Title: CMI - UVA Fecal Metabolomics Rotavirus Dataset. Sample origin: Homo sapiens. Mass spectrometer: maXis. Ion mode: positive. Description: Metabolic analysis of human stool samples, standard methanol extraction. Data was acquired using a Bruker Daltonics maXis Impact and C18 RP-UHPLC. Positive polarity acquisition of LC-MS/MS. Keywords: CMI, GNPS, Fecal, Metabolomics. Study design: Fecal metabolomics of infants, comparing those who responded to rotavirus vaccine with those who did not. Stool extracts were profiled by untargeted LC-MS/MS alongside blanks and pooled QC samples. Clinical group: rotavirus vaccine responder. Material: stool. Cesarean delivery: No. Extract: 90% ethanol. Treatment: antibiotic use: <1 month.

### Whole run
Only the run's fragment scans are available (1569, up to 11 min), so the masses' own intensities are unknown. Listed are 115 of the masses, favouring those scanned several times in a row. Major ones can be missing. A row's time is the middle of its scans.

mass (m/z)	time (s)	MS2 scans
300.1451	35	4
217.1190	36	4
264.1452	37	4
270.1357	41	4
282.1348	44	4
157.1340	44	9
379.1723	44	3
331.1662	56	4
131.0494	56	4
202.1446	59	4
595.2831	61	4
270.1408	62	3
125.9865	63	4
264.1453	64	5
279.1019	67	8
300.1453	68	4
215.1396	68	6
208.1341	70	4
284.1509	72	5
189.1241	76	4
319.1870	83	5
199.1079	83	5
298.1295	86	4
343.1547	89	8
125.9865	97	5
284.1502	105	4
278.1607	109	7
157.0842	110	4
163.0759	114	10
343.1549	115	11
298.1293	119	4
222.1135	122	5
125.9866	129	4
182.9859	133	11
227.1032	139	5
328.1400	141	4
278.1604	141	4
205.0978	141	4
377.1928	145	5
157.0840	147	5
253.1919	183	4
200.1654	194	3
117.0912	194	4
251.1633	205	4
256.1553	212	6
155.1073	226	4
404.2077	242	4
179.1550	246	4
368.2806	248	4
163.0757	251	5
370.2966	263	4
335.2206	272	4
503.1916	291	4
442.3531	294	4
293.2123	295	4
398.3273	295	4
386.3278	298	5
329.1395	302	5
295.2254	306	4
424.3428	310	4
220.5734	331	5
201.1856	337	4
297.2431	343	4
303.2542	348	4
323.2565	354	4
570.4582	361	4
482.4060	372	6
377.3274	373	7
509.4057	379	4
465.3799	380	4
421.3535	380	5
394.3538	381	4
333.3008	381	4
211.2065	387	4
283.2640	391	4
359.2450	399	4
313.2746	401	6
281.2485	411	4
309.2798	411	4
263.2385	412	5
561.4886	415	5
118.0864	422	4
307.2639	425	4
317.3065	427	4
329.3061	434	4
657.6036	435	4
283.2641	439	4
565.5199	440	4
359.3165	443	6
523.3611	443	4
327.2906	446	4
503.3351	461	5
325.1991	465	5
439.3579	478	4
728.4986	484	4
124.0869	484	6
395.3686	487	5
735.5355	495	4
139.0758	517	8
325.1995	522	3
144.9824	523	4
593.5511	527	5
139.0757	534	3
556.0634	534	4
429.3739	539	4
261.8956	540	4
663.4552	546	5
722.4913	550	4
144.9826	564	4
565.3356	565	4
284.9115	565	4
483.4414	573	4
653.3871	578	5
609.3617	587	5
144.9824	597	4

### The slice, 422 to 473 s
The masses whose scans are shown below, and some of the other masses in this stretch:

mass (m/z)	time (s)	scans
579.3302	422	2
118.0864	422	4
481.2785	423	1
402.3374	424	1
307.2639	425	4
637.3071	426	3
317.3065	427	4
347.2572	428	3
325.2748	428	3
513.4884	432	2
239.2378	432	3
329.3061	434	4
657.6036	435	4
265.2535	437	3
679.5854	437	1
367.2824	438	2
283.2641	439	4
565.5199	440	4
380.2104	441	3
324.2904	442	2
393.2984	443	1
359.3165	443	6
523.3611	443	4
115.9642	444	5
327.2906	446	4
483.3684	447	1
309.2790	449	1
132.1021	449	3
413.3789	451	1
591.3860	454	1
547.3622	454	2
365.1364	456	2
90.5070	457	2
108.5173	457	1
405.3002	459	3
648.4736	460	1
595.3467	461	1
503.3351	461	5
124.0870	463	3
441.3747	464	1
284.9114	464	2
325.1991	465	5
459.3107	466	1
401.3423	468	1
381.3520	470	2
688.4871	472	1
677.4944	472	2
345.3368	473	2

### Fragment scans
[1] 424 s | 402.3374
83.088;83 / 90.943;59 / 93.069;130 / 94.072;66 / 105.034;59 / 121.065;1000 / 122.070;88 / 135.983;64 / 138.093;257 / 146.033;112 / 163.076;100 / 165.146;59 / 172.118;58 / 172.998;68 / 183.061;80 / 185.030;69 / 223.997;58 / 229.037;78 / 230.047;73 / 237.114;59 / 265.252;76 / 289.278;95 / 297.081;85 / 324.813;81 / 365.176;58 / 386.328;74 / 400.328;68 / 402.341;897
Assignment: Low-mass fragments fit 121.065 C8H9O+. Candidate ion formulas, none certain: C26H44NO2+, score 0.12. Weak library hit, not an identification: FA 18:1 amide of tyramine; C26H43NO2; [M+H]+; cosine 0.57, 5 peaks.

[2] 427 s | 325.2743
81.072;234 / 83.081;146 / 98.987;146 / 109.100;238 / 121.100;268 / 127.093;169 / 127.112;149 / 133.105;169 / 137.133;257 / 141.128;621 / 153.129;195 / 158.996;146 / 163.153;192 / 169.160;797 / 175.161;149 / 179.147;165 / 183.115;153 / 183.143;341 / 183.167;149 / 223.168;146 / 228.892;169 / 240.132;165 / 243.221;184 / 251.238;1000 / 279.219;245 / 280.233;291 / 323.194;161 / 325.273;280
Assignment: Composition C20H37O3+; not identified further. Some main peaks are unassigned, so the spectrum may be mixed.

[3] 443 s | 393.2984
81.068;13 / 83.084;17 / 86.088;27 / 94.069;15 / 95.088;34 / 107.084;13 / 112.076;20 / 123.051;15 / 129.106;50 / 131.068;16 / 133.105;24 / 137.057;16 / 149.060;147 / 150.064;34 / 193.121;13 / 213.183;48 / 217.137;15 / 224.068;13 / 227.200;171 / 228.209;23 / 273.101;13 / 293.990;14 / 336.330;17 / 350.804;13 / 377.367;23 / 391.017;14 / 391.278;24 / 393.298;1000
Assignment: Tentative composition C22H42NaO4+.

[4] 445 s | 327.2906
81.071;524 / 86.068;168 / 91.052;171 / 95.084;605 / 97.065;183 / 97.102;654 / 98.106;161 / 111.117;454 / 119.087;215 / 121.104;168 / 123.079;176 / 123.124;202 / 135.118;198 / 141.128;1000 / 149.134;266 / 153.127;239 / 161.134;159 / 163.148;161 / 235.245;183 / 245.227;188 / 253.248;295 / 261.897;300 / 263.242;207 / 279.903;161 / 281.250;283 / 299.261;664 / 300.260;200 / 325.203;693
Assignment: Composition C20H39O3+; not identified further.

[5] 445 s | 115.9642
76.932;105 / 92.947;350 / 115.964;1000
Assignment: Likely inorganic or metal-containing ion. A better scan would help confirm this.

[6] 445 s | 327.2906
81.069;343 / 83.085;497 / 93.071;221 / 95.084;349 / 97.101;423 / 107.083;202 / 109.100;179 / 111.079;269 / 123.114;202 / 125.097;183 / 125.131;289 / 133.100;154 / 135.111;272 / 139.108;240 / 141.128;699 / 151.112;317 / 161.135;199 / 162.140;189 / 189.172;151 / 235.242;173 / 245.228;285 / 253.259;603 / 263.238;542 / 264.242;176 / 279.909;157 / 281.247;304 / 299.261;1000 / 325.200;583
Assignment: Tentative composition C20H39O3+.

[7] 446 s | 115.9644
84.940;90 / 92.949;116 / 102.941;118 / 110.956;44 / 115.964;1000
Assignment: Likely inorganic or metal-containing ion. A better scan would help confirm this.

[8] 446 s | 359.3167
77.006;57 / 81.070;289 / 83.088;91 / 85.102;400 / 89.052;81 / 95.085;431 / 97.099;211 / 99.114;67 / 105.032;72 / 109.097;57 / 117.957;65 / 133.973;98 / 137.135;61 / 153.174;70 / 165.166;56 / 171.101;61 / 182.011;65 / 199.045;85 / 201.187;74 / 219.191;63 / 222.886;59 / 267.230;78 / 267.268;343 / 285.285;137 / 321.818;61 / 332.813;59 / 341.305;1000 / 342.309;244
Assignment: Composition C21H43O4+; not identified further. A better scan would help confirm this.
Peak formulas, by exact mass: 81.070 C6H9+ | 85.102 C6H13+ | 95.085 C7H11+ | 171.101 C9H15O3+ | 267.268 C18H35O+ loss of C3H8O3 | 341.305 C21H41O3+ loss of H2O

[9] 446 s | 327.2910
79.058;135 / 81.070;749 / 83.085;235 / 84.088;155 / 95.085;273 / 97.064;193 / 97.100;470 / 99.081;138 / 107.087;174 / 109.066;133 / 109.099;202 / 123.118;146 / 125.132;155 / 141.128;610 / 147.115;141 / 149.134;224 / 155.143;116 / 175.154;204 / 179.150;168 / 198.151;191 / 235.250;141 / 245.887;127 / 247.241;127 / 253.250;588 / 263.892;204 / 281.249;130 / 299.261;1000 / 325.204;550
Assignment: Tentative composition C20H39O3+.

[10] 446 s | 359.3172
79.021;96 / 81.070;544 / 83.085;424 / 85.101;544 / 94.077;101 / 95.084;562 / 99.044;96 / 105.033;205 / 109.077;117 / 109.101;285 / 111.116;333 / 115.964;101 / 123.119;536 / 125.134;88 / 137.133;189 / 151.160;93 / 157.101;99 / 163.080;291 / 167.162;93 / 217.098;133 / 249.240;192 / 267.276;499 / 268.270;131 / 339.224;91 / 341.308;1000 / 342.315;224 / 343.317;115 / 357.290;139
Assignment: Composition C21H43O4+; not identified further.

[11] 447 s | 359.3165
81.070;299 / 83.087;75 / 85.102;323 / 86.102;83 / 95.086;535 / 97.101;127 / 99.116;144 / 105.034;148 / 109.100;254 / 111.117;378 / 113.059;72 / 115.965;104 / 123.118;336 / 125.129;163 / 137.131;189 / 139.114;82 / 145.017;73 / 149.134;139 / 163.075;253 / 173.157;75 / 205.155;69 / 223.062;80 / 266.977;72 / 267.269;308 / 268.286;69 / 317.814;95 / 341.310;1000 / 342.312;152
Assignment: Composition C21H43O4+; not identified further.
Peak formulas, by exact mass: 81.070 C6H9+ | 85.102 C6H13+ | 95.086 C7H11+ | 97.101 C7H13+ | 99.116 C7H15+ | 109.100 C8H13+ | 111.117 C8H15+ | 113.059 C6H9O2+ | 123.118 C9H15+ | 149.134 C11H17+ | 267.269 C18H35O+ loss of C3H8O3

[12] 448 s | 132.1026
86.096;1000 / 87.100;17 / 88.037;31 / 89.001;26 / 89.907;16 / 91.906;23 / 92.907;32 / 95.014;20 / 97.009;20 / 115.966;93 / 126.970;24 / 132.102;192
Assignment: C6H14NO2+; most likely C6H13NO2 as [M+H]+. No structure assigned. Class: Carboxylic acids and derivatives. A better scan would help confirm this.
Possible structures for C6H13NO2 [M+H]+ (probability): Leucine, CC(C)CC(N)C(=O)O (0.47) | Isoleucine, CCC(C)C(N)C(=O)O (0.06) | something else (0.47)
Peak formulas, by exact mass: 86.096 C5H12N+ loss of CH2O2 | 132.102 precursor

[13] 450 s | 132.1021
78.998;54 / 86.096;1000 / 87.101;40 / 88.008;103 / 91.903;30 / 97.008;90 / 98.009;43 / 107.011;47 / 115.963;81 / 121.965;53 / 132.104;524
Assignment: Neutral losses: CH2O2 to 86.096. Low-mass fragments fit 86.096 C5H12N+. Commonly read as 86.096 (leucine or isoleucine immonium), though other structures fit. Candidate ion formulas, none certain: C6H14NO2+, score 0.40. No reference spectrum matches.

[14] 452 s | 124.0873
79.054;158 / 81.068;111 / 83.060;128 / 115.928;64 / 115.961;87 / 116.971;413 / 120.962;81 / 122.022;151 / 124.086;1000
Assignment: Composition C6H10N3+; not identified further. A better scan would help confirm this.

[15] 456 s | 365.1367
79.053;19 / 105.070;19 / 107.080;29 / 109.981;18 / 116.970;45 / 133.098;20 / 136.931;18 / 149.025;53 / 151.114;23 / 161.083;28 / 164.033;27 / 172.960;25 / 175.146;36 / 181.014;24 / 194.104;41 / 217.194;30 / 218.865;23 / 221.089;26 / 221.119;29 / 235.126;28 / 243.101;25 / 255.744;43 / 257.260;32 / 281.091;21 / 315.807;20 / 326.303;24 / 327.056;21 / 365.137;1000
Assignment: Tentative composition C20H22NaO5+. A better scan would help confirm this.

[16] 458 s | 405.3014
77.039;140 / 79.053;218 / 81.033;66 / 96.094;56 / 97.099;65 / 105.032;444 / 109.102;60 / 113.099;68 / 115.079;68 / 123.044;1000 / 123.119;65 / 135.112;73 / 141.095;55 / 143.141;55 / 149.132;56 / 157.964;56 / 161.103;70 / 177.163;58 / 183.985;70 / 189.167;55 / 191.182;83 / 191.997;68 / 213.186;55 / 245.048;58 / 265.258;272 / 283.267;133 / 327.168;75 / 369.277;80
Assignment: C25H41O4+; most likely C25H40O4 as [M+H]+. No structure assigned.
Peak formulas, by exact mass: 77.039 C6H5+ | 79.053 C6H7+ | 81.033 C5H5O+ | 109.102 C8H13+ | 123.044 C7H7O2+ | 149.132 C11H17+ | 177.163 C13H21+ | 213.186 C13H25O2+

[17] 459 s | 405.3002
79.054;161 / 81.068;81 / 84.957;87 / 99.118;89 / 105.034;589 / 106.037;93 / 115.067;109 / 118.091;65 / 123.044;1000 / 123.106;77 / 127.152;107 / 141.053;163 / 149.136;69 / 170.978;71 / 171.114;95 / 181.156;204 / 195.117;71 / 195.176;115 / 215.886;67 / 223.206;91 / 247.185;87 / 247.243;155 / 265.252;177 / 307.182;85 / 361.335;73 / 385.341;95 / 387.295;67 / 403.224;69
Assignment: C25H41O4+; most likely C25H40O4 as [M+H]+. No structure assigned.
Peak formulas, by exact mass: 79.054 C6H7+ | 99.118 C7H15+ | 105.034 C7H5O+ | 123.044 C7H7O2+ | 195.117 C15H15+ | 223.206 C15H27O+ | 247.243 C18H31+ | 265.252 C18H33O+

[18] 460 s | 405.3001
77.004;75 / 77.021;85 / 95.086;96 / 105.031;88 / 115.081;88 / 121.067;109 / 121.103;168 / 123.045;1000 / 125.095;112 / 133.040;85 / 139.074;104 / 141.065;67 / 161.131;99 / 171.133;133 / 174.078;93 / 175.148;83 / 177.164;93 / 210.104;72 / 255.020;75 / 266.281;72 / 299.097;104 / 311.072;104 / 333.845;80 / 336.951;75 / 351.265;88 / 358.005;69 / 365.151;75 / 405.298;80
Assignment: Tentative composition C25H41O4+.
Peak formulas, by exact mass: 95.086 C7H11+ | 123.045 C7H7O2+ | 175.148 C13H19+ | 177.164 C13H21+ | 405.298 precursor

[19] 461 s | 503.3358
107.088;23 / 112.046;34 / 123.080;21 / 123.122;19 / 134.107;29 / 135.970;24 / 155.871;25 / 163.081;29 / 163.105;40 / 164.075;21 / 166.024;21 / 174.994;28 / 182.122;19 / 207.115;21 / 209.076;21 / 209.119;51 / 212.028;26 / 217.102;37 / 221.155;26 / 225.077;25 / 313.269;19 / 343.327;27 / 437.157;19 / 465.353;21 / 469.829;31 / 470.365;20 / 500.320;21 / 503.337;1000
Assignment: Tentative composition C28H48NaO6+.

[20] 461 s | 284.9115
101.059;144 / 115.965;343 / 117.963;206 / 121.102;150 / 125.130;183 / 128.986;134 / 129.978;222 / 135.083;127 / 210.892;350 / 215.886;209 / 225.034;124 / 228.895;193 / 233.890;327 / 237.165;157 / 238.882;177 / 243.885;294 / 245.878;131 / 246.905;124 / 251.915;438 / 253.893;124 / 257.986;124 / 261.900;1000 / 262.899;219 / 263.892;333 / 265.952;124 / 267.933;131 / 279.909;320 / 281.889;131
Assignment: Likely inorganic or metal-containing ion.

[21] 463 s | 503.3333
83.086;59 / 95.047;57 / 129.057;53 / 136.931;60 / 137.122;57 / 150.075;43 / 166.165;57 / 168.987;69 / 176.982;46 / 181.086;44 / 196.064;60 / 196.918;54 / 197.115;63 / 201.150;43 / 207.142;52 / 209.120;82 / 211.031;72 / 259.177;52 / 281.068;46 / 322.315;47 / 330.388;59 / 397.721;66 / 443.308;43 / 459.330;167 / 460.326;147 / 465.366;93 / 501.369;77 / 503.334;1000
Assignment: Neutral losses: HNCO to 460.326. Low-mass fragments fit 83.086 C6H11+. No confident formula. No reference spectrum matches.

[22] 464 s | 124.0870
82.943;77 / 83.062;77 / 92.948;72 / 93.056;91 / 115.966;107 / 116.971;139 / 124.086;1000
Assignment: Tentative composition C6H10N3+.

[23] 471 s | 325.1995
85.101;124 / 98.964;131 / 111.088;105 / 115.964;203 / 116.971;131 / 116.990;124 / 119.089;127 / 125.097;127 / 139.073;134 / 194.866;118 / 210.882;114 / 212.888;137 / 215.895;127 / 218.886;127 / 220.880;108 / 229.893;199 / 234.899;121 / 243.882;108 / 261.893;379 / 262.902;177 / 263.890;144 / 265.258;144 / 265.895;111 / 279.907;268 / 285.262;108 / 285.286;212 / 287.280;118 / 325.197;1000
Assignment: Low-mass fragments fit 125.097 C8H13O+, 85.101 C6H13+. No confident formula. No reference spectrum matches.

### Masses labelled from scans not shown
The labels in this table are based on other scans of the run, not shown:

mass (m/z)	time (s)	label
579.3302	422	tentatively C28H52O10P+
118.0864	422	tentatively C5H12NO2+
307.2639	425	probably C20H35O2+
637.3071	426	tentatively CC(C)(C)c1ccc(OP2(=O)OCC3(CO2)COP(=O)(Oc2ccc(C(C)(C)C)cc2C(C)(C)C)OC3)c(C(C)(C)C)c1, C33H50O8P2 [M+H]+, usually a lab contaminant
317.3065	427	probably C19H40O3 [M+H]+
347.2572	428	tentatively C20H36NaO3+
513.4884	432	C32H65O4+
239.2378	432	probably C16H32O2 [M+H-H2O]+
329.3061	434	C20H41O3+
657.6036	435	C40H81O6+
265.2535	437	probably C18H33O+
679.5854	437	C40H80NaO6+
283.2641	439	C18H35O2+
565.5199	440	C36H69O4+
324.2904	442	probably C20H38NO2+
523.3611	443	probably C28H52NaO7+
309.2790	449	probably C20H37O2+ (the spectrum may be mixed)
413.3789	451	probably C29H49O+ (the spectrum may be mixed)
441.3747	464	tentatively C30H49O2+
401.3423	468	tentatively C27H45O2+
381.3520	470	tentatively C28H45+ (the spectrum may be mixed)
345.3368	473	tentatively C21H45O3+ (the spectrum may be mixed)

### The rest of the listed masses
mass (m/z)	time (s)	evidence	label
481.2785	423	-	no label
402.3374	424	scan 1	no label
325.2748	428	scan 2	probably C20H37O3+ (the spectrum may be mixed)
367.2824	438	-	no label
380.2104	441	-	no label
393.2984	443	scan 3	tentatively C22H42NaO4+
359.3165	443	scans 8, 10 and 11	probably C21H43O4+
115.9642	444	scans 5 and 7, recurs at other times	probably an inorganic or metal-containing ion (perhaps background, or a peak's tail)
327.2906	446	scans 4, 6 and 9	probably C20H39O3+
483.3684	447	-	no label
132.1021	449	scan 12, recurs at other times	probably C6H13NO2 [M+H]+ (perhaps background, or a peak's tail)
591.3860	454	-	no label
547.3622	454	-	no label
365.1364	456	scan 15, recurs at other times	tentatively C20H22NaO5+ (perhaps background, or a peak's tail)
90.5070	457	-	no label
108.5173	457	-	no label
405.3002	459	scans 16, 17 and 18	probably C25H40O4 [M+H]+
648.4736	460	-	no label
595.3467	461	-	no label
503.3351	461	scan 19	tentatively C28H48NaO6+
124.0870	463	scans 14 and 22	probably C6H10N3+
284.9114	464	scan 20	probably an inorganic or metal-containing ion
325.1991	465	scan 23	no label
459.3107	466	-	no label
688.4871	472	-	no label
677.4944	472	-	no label